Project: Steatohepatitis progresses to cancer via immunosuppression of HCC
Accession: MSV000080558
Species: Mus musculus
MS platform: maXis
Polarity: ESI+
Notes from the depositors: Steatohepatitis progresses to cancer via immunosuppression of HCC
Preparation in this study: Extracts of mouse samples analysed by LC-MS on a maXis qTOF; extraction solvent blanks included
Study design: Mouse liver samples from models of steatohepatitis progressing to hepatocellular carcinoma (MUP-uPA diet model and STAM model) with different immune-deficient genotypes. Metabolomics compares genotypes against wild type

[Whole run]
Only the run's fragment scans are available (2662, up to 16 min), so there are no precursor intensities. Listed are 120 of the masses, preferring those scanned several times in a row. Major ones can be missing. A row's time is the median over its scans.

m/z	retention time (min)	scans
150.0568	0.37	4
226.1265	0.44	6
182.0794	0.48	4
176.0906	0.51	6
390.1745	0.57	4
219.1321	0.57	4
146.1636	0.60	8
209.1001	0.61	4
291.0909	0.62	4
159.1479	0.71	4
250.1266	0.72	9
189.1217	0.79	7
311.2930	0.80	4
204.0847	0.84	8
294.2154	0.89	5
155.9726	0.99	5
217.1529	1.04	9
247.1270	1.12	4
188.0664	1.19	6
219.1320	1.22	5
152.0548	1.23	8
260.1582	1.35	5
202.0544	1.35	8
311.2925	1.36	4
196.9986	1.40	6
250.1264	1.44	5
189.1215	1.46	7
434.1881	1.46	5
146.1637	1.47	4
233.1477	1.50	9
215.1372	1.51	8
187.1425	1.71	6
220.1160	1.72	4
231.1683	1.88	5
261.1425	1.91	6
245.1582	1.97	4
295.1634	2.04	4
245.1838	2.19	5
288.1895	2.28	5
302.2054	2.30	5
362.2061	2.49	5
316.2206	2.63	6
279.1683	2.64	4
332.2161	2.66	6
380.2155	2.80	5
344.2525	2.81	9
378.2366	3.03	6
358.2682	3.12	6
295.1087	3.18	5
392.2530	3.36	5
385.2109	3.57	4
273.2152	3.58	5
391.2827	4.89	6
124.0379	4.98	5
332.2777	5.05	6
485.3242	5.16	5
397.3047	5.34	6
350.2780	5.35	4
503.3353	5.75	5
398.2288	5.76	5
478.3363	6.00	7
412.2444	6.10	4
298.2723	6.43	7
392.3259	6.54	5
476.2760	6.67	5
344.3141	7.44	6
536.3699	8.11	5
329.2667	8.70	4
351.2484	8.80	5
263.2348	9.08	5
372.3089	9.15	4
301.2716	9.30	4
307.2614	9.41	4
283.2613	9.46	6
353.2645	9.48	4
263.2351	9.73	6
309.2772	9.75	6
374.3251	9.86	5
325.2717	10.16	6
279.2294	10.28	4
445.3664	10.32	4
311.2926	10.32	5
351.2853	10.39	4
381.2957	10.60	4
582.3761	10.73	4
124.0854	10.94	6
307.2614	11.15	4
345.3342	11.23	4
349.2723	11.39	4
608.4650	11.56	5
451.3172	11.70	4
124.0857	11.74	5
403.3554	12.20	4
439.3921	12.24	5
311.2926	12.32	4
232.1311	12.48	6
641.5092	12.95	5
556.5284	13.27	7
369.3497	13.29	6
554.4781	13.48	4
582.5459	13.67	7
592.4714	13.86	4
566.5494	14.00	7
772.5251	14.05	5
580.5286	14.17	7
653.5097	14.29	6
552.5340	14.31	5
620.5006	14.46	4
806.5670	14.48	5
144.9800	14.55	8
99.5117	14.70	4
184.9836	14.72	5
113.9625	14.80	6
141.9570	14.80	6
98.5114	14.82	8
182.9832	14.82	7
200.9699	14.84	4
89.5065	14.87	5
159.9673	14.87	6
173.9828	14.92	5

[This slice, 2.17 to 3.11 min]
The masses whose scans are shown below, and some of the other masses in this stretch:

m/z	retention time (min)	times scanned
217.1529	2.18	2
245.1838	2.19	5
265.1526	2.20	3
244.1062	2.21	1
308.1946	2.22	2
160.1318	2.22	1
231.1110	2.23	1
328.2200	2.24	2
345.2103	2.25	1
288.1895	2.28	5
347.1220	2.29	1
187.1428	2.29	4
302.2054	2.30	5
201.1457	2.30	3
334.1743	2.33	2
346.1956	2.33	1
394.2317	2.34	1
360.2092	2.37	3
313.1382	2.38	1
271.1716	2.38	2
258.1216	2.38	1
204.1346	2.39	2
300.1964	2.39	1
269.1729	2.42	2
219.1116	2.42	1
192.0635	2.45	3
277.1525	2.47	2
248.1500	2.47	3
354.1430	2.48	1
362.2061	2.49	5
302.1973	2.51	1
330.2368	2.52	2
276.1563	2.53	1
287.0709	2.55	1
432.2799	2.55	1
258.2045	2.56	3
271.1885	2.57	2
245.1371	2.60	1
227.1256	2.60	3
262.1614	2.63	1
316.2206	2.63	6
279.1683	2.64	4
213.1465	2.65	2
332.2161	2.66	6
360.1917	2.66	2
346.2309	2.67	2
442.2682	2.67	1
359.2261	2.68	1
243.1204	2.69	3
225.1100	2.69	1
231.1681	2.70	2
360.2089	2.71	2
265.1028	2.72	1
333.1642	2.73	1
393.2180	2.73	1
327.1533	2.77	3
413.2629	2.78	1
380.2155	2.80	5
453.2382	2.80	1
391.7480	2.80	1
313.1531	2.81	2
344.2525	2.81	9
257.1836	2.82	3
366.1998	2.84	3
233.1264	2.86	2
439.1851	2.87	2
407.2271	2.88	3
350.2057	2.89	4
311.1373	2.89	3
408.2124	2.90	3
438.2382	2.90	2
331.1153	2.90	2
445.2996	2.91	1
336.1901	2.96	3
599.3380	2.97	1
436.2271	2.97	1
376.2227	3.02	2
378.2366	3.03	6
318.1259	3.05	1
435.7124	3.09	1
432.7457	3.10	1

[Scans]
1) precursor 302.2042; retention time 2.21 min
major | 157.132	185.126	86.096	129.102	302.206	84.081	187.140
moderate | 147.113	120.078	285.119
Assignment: C14H28N3O4+; most likely C14H27N3O4 as [M+H]+. No structure assigned.
Possible structures for C14H27N3O4 [M+H]+ (probability): Ala-Ile-Val, CCC(C)C(NC(=O)C(C)N)C(=O)NC(C(=O)O)C(C)C 0.06; Ala-Leu-Val, CC(C)CC(NC(=O)C(C)N)C(=O)NC(C(=O)O)C(C)C 0.04; not listed 0.90
Peak formulas, by exact mass: m/z 84.081 C5H10N+; m/z 86.096 C5H12N+; m/z 129.102 C6H13N2O+ loss of C8H15NO3; m/z 147.113 C6H15N2O2+ loss of C8H13NO2; m/z 157.132 C8H17N2O+ loss of C6H11NO3; m/z 185.126 C9H17N2O2+ loss of C5H11NO2; m/z 302.206 precursor

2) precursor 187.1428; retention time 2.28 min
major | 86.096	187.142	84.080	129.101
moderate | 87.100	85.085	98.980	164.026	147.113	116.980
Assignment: C9H19N2O2+; most likely C9H18N2O2 as [M+H]+. No structure assigned. This scan alone may not settle the call.
Peak formulas, by exact mass: m/z 84.080 C5H10N+ loss of C4H9NO2; m/z 86.096 C5H12N+ loss of C4H7NO2; m/z 129.101 C6H13N2O+ loss of C3H6O; m/z 147.113 C6H15N2O2+ loss of C3H4; m/z 187.142 precursor

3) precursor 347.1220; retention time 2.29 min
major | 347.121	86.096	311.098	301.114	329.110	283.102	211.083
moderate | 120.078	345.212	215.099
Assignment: C17H19N2O6+; most likely C17H18N2O6 as [M+H]+. No structure assigned.
Possible structures for C17H18N2O6 [M+H]+ (probability): Nifedipine, COC(=O)C1=C(C)NC(C)=C(C(=O)OC)C1c1ccccc1[N+](=O)[O-] 0.23; not listed 0.77
Peak formulas, by exact mass: m/z 86.096 C5H12N+; m/z 120.078 C8H10N+; m/z 211.083 C13H11N2O+ loss of C4H8O5; m/z 215.099 C9H15N2O4+ loss of C8H4O2; m/z 301.114 C16H17N2O4+ loss of CH2O2; m/z 311.098 C17H15N2O4+ loss of 2 H2O; m/z 329.110 C17H17N2O5+ loss of H2O; m/z 347.121 precursor

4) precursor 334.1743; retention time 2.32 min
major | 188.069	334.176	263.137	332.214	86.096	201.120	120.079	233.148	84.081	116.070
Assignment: Tentative composition C17H24N3O4+.
Peak formulas, by exact mass: m/z 84.081 C5H10N+; m/z 86.096 C5H12N+; m/z 116.070 C5H10NO2+; m/z 120.079 C8H10N+; m/z 188.069 C11H10NO2+ loss of C6H14N2O2; m/z 201.120 C9H17N2O3+ loss of C8H7NO; m/z 263.137 C14H19N2O3+ loss of C3H5NO; m/z 334.176 precursor

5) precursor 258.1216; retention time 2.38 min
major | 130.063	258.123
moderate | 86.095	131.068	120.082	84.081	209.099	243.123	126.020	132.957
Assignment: Tentative composition C14H16N3O2+.
Possible structures for C14H15N3O2 [M+H]+ (probability): Indolemycin, CN=C1N=C(O)C(C(C)c2c[nH]c3ccccc23)O1 0.33; not listed 0.67
Peak formulas, by exact mass: m/z 84.081 C5H10N+ loss of C9H6N2O2; m/z 130.063 C9H8N+ loss of C5H8N2O2; m/z 258.123 precursor

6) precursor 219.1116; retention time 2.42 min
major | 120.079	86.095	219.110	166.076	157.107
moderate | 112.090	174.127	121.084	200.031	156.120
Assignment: Tentative composition C12H15N2O2+.

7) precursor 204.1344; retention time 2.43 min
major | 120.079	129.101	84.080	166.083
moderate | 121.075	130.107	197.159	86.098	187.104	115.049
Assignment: Formula candidates: C8H18N3O3+, score 0.60. The first would be C8H17N3O3 as [M+H]+. Assuming C8H18N3O3+: fragments: 129.101 C6H13N2O+, 121.075 C7H9N2+, 115.049 C4H7N2O2+, 84.080 C5H10N+. Mass differences fit C2H5NO2 to 129.101.

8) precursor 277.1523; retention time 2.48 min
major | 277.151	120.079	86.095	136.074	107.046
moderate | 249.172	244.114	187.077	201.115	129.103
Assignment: C15H21N2O3+; most likely C15H20N2O3 as [M+H]+. No structure assigned. This scan alone may not settle the call.
Peak formulas, by exact mass: m/z 86.095 C5H12N+ loss of C10H9NO3; m/z 120.079 C8H10N+ loss of C7H11NO3; m/z 129.103 C6H13N2O+ loss of C9H8O2; m/z 136.074 C8H10NO+ loss of C7H11NO2; m/z 277.151 precursor

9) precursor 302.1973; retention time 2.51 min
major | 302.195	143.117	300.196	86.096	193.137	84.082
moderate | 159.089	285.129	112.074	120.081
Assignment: By mass alone: 86.096 C5H12N+, 84.082 C5H10N+. Often a marker: 86.096 (leucine or isoleucine immonium), 84.082 (lysine or pipecolate immonium); isomers are possible.

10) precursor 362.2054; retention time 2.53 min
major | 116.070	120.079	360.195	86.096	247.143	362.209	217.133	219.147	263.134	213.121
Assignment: C19H28N3O4+; most likely C19H27N3O4 as [M+H]+. No structure assigned. Likely class: Carboxylic acids and derivatives.
Possible structures for C19H27N3O4 [M+H]+ (probability): Phe-Val-Pro, CC(C)C(NC(=O)C(N)Cc1ccccc1)C(=O)N1CCCC1C(=O)O 0.10; Val-Phe-Pro, CC(C)C(N)C(=O)NC(Cc1ccccc1)C(=O)N1CCCC1C(=O)O 0.05; not listed 0.85
Peak formulas, by exact mass: m/z 86.096 C5H12N+; m/z 116.070 C5H10NO2+; m/z 120.079 C8H10N+; m/z 213.121 C10H17N2O3+ loss of C9H11NO; m/z 217.133 C13H17N2O+ loss of C6H11NO3; m/z 219.147 C13H19N2O+ loss of C6H9NO3; m/z 247.143 C14H19N2O2+ loss of C5H9NO2; m/z 263.134 C14H19N2O3+ loss of C5H9NO

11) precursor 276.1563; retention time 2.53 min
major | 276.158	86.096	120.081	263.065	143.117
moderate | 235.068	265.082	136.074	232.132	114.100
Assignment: By mass alone: 114.100 C5H12N3+, 86.096 C5H12N+. Often a marker: 86.096 (leucine or isoleucine immonium); isomers are possible.

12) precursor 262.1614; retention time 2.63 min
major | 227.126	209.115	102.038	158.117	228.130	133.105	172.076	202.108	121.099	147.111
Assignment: Tentative composition C12H24NO5+. This scan alone may not settle the call.

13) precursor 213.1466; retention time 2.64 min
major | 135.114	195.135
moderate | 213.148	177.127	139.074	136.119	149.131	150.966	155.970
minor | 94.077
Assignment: C12H21O3+; most likely C12H20O3 as [M+H]+. No structure assigned.
Possible structures for C12H20O3 [M+H]+ (probability): cucurbic acid, CCC=CCC1C(O)CCC1CC(=O)O 0.26; not listed 0.74
Peak formulas, by exact mass: m/z 135.114 C10H15+ loss of C2H6O3; m/z 139.074 C8H11O2+ loss of C4H10O; m/z 149.131 C11H17+ loss of CH2O2 + H2O; m/z 177.127 C12H17O+ loss of 2 H2O; m/z 195.135 C12H19O2+ loss of H2O; m/z 213.148 precursor

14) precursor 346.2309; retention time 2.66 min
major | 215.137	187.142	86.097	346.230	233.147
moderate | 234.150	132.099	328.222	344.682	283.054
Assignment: C16H32N3O5+; most likely C16H31N3O5 as [M+H]+. No structure assigned. Likely class: Polypeptides.
Peak formulas, by exact mass: m/z 86.097 C5H12N+; m/z 187.142 C9H19N2O2+ loss of C7H13NO3; m/z 215.137 C10H19N2O3+ loss of C6H13NO2; m/z 233.147 C10H21N2O4+ loss of C6H11NO; m/z 328.222 C16H30N3O4+ loss of H2O; m/z 346.230 precursor

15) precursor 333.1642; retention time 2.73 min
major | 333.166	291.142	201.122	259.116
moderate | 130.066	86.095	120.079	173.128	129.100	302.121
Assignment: Formula candidates: C14H25N2O7+, score 0.21. Mass differences fit CH5N to 302.121, C5H8O4 to 201.122. By mass alone: 86.095 C5H12N+. Often a marker: 86.095 (leucine or isoleucine immonium); isomers are possible.

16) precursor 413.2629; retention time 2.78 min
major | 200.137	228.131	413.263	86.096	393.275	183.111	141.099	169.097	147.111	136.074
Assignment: Formula candidates: C21H37N2O6+, score 0.09. By mass alone: 86.096 C5H12N+. Often a marker: 86.096 (leucine or isoleucine immonium); isomers are possible.

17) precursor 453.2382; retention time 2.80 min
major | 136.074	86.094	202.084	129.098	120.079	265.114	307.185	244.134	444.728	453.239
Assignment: By mass alone: 86.094 C5H12N+. Often a marker: 86.094 (leucine or isoleucine immonium); isomers are possible.

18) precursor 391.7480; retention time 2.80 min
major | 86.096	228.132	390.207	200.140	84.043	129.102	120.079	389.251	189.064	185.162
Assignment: By mass alone: 86.096 C5H12N+. Often a marker: 86.096 (leucine or isoleucine immonium); isomers are possible.

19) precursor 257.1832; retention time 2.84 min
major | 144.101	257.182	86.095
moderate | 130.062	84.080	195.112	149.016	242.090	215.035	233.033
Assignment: Tentative composition C13H25N2O3+. This scan alone may not settle the call.
Peak formulas, by exact mass: m/z 84.080 C5H10N+ loss of C8H15NO3; m/z 86.095 C5H12N+ loss of C8H13NO3; m/z 130.062 C9H8N+; m/z 144.101 C7H14NO2+ loss of C6H11NO; m/z 195.112 C10H15N2O2+; m/z 257.182 precursor

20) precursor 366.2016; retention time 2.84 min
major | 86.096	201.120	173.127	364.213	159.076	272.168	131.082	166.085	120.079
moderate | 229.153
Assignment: Tentative composition C18H28N3O5+.
Possible structures for C18H27N3O5 [M+H]+ (probability): Leu-Ser-Phe, CC(C)CC(N)C(=O)NC(CO)C(=O)NC(Cc1ccccc1)C(=O)O 0.14; Ser-Leu-Phe, CC(C)CC(NC(=O)C(N)CO)C(=O)NC(Cc1ccccc1)C(=O)O 0.12; Ser-Ile-Phe, CCC(C)C(NC(=O)C(N)CO)C(=O)NC(Cc1ccccc1)C(=O)O 0.11; CC(C)CC(NC(=O)C(O)CN)C(=O)NC(Cc1ccccc1)C(=O)O 0.06; Ile-Ser-Phe, CCC(C)C(N)C(=O)NC(CO)C(=O)NC(Cc1ccccc1)C(=O)O 0.04; not listed 0.53
Peak formulas, by exact mass: m/z 86.096 C5H12N+; m/z 120.079 C8H10N+; m/z 159.076 C6H11N2O3+; m/z 166.085 C9H12NO2+; m/z 173.127 C8H17N2O2+ loss of C10H11NO3; m/z 201.120 C9H17N2O3+ loss of C9H11NO2; m/z 229.153 C11H21N2O3+ loss of C7H7NO2

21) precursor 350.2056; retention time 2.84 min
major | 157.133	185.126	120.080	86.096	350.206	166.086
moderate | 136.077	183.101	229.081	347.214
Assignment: C18H28N3O4+; most likely C18H27N3O4 as [M+H]+. No structure assigned.
Possible structures for C18H27N3O4 [M+H]+ (probability): Leu-Ala-Phe, CC(C)CC(N)C(=O)NC(C)C(=O)NC(Cc1ccccc1)C(=O)O 0.20; Ala-Leu-Phe, CC(C)CC(NC(=O)C(C)N)C(=O)NC(Cc1ccccc1)C(=O)O 0.18; Ala-Ile-Phe, CCC(C)C(NC(=O)C(C)N)C(=O)NC(Cc1ccccc1)C(=O)O 0.09; Ile-Ala-Phe, CCC(C)C(N)C(=O)NC(C)C(=O)NC(Cc1ccccc1)C(=O)O 0.06; not listed 0.47
Peak formulas, by exact mass: m/z 86.096 C5H12N+; m/z 120.080 C8H10N+; m/z 157.133 C8H17N2O+ loss of C10H11NO3; m/z 166.086 C9H12NO2+ loss of C9H16N2O2; m/z 183.101 C10H15O3+ loss of C8H13N3O; m/z 185.126 C9H17N2O2+ loss of C9H11NO2; m/z 350.206 precursor

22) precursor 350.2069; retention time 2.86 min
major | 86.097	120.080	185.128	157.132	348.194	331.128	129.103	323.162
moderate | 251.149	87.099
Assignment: Tentative composition C18H28N3O4+.
Possible structures for C18H27N3O4 [M+H]+ (probability): Ala-Leu-Phe, CC(C)CC(NC(=O)C(C)N)C(=O)NC(Cc1ccccc1)C(=O)O 0.15; Leu-Ala-Phe, CC(C)CC(N)C(=O)NC(C)C(=O)NC(Cc1ccccc1)C(=O)O 0.10; Ala-Ile-Phe, CCC(C)C(NC(=O)C(C)N)C(=O)NC(Cc1ccccc1)C(=O)O 0.06; Ile-Ala-Phe, CCC(C)C(N)C(=O)NC(C)C(=O)NC(Cc1ccccc1)C(=O)O 0.04; not listed 0.65
Peak formulas, by exact mass: m/z 86.097 C5H12N+; m/z 120.080 C8H10N+; m/z 157.132 C8H17N2O+ loss of C10H11NO3; m/z 185.128 C9H17N2O2+ loss of C9H11NO2

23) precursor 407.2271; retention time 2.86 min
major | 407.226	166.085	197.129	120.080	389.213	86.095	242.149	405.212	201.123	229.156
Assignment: Tentative composition C20H31N4O5+.
Possible structures for C20H30N4O5 [M+H]+ (probability): Gln-Ile-Phe, CCC(C)C(NC(=O)C(N)CCC(N)=O)C(=O)NC(Cc1ccccc1)C(=O)O 0.10; Leu-Gln-Phe, CC(C)CC(N)C(=O)NC(CCC(N)=O)C(=O)NC(Cc1ccccc1)C(=O)O 0.06; Gln-Leu-Phe, CC(C)CC(NC(=O)C(N)CCC(N)=O)C(=O)NC(Cc1ccccc1)C(=O)O 0.05; not listed 0.79
Peak formulas, by exact mass: m/z 86.095 C5H12N+; m/z 120.080 C8H10N+; m/z 166.085 C9H12NO2+; m/z 197.129 C10H17N2O2+; m/z 201.123 C9H17N2O3+; m/z 229.156 C16H21O+ loss of C4H10N4O4; m/z 389.213 C20H29N4O4+ loss of H2O; m/z 407.226 precursor

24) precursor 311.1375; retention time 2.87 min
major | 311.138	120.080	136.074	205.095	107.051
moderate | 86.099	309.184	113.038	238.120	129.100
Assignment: C18H19N2O3+; most likely C18H18N2O3 as [M+H]+. No structure assigned.
Possible structures for C18H18N2O3 [M+H]+ (probability): cyclo(L-Tyr-Phe), O=C1NC(Cc2ccc(O)cc2)C(=O)NC1Cc1ccccc1 0.38; not listed 0.62
Peak formulas, by exact mass: m/z 113.038 C9H5+ loss of C9H14N2O3; m/z 120.080 C8H10N+ loss of C10H9NO3; m/z 129.100 C6H13N2O+ loss of C12H6O2; m/z 136.074 C8H10NO+ loss of C10H9NO2; m/z 205.095 C11H13N2O2+ loss of C7H6O; m/z 238.120 C16H16NO+ loss of C2H3NO2; m/z 311.138 precursor

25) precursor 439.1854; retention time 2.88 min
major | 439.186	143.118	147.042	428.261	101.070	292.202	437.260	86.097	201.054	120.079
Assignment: Tentative composition C24H27N2O6+. This scan alone may not settle the call.
Peak formulas, by exact mass: m/z 86.097 C5H12N+; m/z 101.070 C4H9N2O+; m/z 120.079 C8H10N+; m/z 143.118 C7H15N2O+; m/z 147.042 C9H7O2+; m/z 201.054 C12H9O3+; m/z 292.202 C21H26N+ loss of C3HNO6; m/z 439.186 precursor

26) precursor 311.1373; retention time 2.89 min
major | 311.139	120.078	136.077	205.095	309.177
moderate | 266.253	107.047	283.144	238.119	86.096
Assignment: Tentative composition C18H19N2O3+. This scan alone may not settle the call.

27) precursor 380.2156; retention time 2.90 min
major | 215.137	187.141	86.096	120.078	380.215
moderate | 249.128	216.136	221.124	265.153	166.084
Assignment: C19H30N3O5+; most likely C19H29N3O5 as [M+H]+. No structure assigned. This scan alone may not settle the call.
Peak formulas, by exact mass: m/z 86.096 C5H12N+; m/z 120.078 C8H10N+; m/z 166.084 C9H12NO2+; m/z 187.141 C9H19N2O2+ loss of C10H11NO3; m/z 215.137 C10H19N2O3+ loss of C9H11NO2; m/z 216.136 C14H18NO+ loss of C5H12N2O4; m/z 249.128 C18H17O+; m/z 265.153 C14H21N2O3+ loss of C5H9NO2; m/z 380.215 precursor

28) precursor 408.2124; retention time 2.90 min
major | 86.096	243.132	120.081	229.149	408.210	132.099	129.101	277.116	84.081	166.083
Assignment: C20H30N3O6+; most likely C20H29N3O6 as [M+H]+. No structure assigned. This scan alone may not settle the call.
Possible structures for C20H29N3O6 [M+H]+ (probability): Glu-Leu-Phe, CC(C)CC(NC(=O)C(N)CCC(=O)O)C(=O)NC(Cc1ccccc1)C(=O)O 0.05; Leu-Glu-Phe, CC(C)CC(N)C(=O)NC(CCC(=O)O)C(=O)NC(Cc1ccccc1)C(=O)O 0.05; Glu-Ile-Phe, CCC(C)C(NC(=O)C(N)CCC(=O)O)C(=O)NC(Cc1ccccc1)C(=O)O 0.04; Ile-Glu-Phe, CCC(C)C(N)C(=O)NC(CCC(=O)O)C(=O)NC(Cc1ccccc1)C(=O)O 0.03; not listed 0.83
Peak formulas, by exact mass: m/z 84.081 C5H10N+; m/z 86.096 C5H12N+; m/z 120.081 C8H10N+; m/z 129.101 C6H13N2O+; m/z 132.099 C6H14NO2+; m/z 243.132 C11H19N2O4+ loss of C9H11NO2; m/z 277.116 C14H17N2O4+ loss of C6H13NO2; m/z 408.210 precursor

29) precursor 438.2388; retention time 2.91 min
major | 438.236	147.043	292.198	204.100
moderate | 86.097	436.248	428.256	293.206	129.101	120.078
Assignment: Likely Dicoumaroyl Spermidine, O=C(C=Cc1ccc(O)cc1)NCCCCNCCCNC(=O)C=Cc1ccc(O)cc1 (C25H31N3O4, [M+H]+).
Possible structures for C25H31N3O4 [M+H]+ (probability): Dicoumaroyl Spermidine, O=C(C=Cc1ccc(O)cc1)NCCCCNCCCNC(=O)C=Cc1ccc(O)cc1 0.79; not listed 0.21
Peak formulas, by exact mass: m/z 86.097 C5H12N+; m/z 129.101 C6H13N2O+; m/z 147.043 C9H7O2+ coumaroyl acylium; m/z 204.100 C12H14NO2+; m/z 292.198 C16H26N3O2+ loss of C9H6O2; m/z 438.236 precursor

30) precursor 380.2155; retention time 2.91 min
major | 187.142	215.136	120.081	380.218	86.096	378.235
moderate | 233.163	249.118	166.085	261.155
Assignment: C19H30N3O5+; most likely C19H29N3O5 as [M+H]+. No structure assigned. This scan alone may not settle the call.
Possible structures for C19H29N3O5 [M+H]+ (probability): Thr-Leu-Phe, CC(C)CC(NC(=O)C(N)C(C)O)C(=O)NC(Cc1ccccc1)C(=O)O 0.16; Thr-Ile-Phe, CCC(C)C(NC(=O)C(N)C(C)O)C(=O)NC(Cc1ccccc1)C(=O)O 0.14; Leu-Thr-Phe, CC(C)CC(N)C(=O)NC(C(=O)NC(Cc1ccccc1)C(=O)O)C(C)O 0.03; not listed 0.67
Peak formulas, by exact mass: m/z 86.096 C5H12N+; m/z 120.081 C8H10N+; m/z 166.085 C9H12NO2+; m/z 187.142 C9H19N2O2+ loss of C10H11NO3; m/z 215.136 C10H19N2O3+ loss of C9H11NO2; m/z 233.163 C14H21N2O+ loss of C5H9NO4; m/z 380.218 precursor

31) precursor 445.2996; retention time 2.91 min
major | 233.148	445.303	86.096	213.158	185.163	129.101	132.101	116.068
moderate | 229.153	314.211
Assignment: Formula candidates: C21H41N4O6+, score 0.09. By mass alone: 86.096 C5H12N+. Often a marker: 86.096 (leucine or isoleucine immonium); isomers are possible.

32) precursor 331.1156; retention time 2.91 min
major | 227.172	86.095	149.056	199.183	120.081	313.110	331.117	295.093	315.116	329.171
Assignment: Mass differences fit 2 H2O to 295.093. By mass alone: 86.095 C5H12N+. Often a marker: 86.095 (leucine or isoleucine immonium); isomers are possible.

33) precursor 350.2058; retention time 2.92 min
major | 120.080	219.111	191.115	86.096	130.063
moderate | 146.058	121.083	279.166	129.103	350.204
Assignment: Tentative composition C18H28N3O4+.
Possible structures for C18H27N3O4 [M+H]+ (probability): Ala-Phe-Leu, CC(C)CC(NC(=O)C(Cc1ccccc1)NC(=O)C(C)N)C(=O)O 0.19; Ala-Phe-Ile, CCC(C)C(NC(=O)C(Cc1ccccc1)NC(=O)C(C)N)C(=O)O 0.06; Phe-Ala-Ile, CCC(C)C(NC(=O)C(C)NC(=O)C(N)Cc1ccccc1)C(=O)O 0.03; not listed 0.72
Peak formulas, by exact mass: m/z 86.096 C5H12N+; m/z 120.080 C8H10N+; m/z 130.063 C9H8N+; m/z 146.058 C9H8NO+; m/z 191.115 C11H15N2O+ loss of C7H13NO3; m/z 219.111 C12H15N2O2+ loss of C6H13NO2; m/z 279.166 C15H23N2O3+ loss of C3H5NO; m/z 350.204 precursor

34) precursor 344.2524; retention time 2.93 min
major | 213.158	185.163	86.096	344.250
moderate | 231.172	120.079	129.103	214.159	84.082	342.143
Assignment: C17H34N3O4+; most likely C17H33N3O4 as [M+H]+. No structure assigned. This scan alone may not settle the call.
Possible structures for C17H33N3O4 [M+H]+ (probability): Val-Ile-Ile, CCC(C)C(NC(=O)C(NC(=O)C(N)C(C)C)C(C)CC)C(=O)O 0.25; Val-Ile-Leu, CCC(C)C(NC(=O)C(N)C(C)C)C(=O)NC(CC(C)C)C(=O)O 0.05; Ile-Val-Ile, CCC(C)C(N)C(=O)NC(C(=O)NC(C(=O)O)C(C)CC)C(C)C 0.03; Ile-Val-Leu, CCC(C)C(N)C(=O)NC(C(=O)NC(CC(C)C)C(=O)O)C(C)C 0.03; Leu-Val-Ile, CCC(C)C(NC(=O)C(NC(=O)C(N)CC(C)C)C(C)C)C(=O)O 0.03; not listed 0.61
Peak formulas, by exact mass: m/z 86.096 C5H12N+; m/z 120.079 C8H10N+; m/z 185.163 C10H21N2O+ loss of C7H13NO3; m/z 213.158 C11H21N2O2+ loss of C6H13NO2; m/z 231.172 C16H23O+; m/z 344.250 precursor

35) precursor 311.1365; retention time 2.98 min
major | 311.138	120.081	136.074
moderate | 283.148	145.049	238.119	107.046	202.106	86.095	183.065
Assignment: Tentative composition C18H19N2O3+.
Possible structures for C18H18N2O3 [M+H]+ (probability): cyclo(L-Tyr-Phe), O=C1NC(Cc2ccc(O)cc2)C(=O)NC1Cc1ccccc1 0.31; not listed 0.69
Peak formulas, by exact mass: m/z 86.095 C5H12N+; m/z 120.081 C8H10N+ loss of C10H9NO3; m/z 136.074 C8H10NO+ loss of C10H9NO2; m/z 238.119 C16H16NO+ loss of C2H3NO2; m/z 311.138 precursor

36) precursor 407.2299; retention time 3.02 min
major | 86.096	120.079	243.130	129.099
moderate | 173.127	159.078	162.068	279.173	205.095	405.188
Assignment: Tentative composition C20H31N4O5+. The call may need more than this one scan.
Possible structures for C20H30N4O5 [M+H]+ (probability): Ile-Gln-Phe, CCC(C)C(N)C(=O)NC(CCC(N)=O)C(=O)NC(Cc1ccccc1)C(=O)O 0.19; Leu-Gln-Phe, CC(C)CC(N)C(=O)NC(CCC(N)=O)C(=O)NC(Cc1ccccc1)C(=O)O 0.06; not listed 0.75
Peak formulas, by exact mass: m/z 86.096 C5H12N+; m/z 120.079 C8H10N+; m/z 159.078 C11H11O+; m/z 173.127 C8H17N2O2+; m/z 205.095 C11H13N2O2+; m/z 243.130 C11H19N2O4+ loss of C9H12N2O

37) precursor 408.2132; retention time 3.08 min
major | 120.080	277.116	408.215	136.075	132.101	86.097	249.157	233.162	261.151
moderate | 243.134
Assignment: Tentative composition C20H30N3O6+. This scan alone may not settle the call.
Possible structures for C20H29N3O6 [M+H]+ (probability): Phe-Glu-Ile, CCC(C)C(NC(=O)C(CCC(=O)O)NC(=O)C(N)Cc1ccccc1)C(=O)O 0.09; Glu-Phe-Ile, CCC(C)C(NC(=O)C(Cc1ccccc1)NC(=O)C(N)CCC(=O)O)C(=O)O 0.03; Glu-Phe-Leu, CC(C)CC(NC(=O)C(Cc1ccccc1)NC(=O)C(N)CCC(=O)O)C(=O)O 0.03; not listed 0.85
Peak formulas, by exact mass: m/z 86.097 C5H12N+; m/z 120.080 C8H10N+; m/z 132.101 C6H14NO2+; m/z 136.075 C8H10NO+; m/z 233.162 C14H21N2O+ loss of C6H9NO5; m/z 249.157 C14H21N2O2+ loss of C6H9NO4; m/z 277.116 C14H17N2O4+ loss of C6H13NO2

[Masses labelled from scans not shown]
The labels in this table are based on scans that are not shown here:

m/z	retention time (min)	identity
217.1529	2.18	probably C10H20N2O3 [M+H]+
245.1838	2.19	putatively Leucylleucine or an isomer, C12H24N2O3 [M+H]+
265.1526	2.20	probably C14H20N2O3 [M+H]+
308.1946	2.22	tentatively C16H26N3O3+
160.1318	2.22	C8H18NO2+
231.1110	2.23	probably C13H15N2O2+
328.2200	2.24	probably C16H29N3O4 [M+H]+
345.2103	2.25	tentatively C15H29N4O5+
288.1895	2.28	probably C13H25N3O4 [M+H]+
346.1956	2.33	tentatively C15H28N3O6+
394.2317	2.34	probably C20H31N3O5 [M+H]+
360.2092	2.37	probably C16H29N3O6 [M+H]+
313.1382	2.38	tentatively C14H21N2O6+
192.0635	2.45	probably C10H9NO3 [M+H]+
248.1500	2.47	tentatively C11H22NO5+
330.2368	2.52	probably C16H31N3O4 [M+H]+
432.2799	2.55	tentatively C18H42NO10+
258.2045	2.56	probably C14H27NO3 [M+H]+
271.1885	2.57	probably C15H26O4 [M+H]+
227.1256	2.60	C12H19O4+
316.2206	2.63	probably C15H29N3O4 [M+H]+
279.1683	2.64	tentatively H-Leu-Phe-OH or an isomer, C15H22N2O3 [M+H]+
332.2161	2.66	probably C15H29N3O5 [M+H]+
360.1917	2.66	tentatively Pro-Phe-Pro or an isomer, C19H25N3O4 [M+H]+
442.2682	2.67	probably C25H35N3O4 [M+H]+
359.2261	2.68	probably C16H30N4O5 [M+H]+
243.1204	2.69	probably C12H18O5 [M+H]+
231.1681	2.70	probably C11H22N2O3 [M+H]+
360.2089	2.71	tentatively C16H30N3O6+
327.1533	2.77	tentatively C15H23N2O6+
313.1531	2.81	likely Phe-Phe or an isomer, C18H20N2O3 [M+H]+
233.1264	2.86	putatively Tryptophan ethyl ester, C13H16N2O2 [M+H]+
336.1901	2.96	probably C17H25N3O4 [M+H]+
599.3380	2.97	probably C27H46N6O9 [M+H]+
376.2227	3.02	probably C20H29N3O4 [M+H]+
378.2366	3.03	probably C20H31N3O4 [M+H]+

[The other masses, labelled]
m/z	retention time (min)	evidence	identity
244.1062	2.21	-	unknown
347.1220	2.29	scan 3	probably C17H18N2O6 [M+H]+
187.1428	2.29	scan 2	probably C9H18N2O2 [M+H]+
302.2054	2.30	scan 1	probably C14H27N3O4 [M+H]+
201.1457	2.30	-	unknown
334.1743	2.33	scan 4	tentatively C17H24N3O4+
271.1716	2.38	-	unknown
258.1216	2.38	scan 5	tentatively C14H16N3O2+
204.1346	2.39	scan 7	unknown
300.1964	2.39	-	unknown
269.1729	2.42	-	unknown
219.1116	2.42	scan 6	tentatively C12H15N2O2+
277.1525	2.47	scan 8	probably C15H20N2O3 [M+H]+
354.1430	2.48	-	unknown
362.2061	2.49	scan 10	probably C19H27N3O4 [M+H]+
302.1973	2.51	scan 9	unknown
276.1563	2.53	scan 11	unknown
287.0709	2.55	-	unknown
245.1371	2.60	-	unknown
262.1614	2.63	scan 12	tentatively C12H24NO5+
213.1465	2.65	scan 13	probably C12H20O3 [M+H]+
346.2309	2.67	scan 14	probably C16H31N3O5 [M+H]+
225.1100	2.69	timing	probably [M+H-H2O]+ of the molecule that gives 243.1204 (C12H18O5)
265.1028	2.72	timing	probably [M+Na]+ of the molecule that gives 243.1204 (C12H18O5)
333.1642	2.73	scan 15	unknown
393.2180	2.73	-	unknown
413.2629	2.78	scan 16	unknown
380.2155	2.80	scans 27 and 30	probably C19H29N3O5 [M+H]+
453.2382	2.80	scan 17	unknown
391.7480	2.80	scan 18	unknown
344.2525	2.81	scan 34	probably C17H33N3O4 [M+H]+
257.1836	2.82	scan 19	tentatively C13H25N2O3+
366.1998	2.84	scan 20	tentatively C18H28N3O5+
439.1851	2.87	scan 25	tentatively C24H27N2O6+
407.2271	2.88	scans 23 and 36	tentatively C20H31N4O5+
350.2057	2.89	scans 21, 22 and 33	probably C18H27N3O4 [M+H]+
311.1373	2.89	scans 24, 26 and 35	probably C18H18N2O3 [M+H]+
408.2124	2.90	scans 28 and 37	probably C20H29N3O6 [M+H]+
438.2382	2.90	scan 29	likely Dicoumaroyl Spermidine, C25H31N3O4 [M+H]+
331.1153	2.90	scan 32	unknown
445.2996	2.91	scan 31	unknown
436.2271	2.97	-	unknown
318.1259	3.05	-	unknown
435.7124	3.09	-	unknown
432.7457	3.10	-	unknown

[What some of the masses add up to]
- At 2.69 min, 3 masses probably come from one molecule, C12H18O5: 243.1204 [M+H]+, 265.1028 [M+Na]+ and 225.1100 [M+H-H2O]+.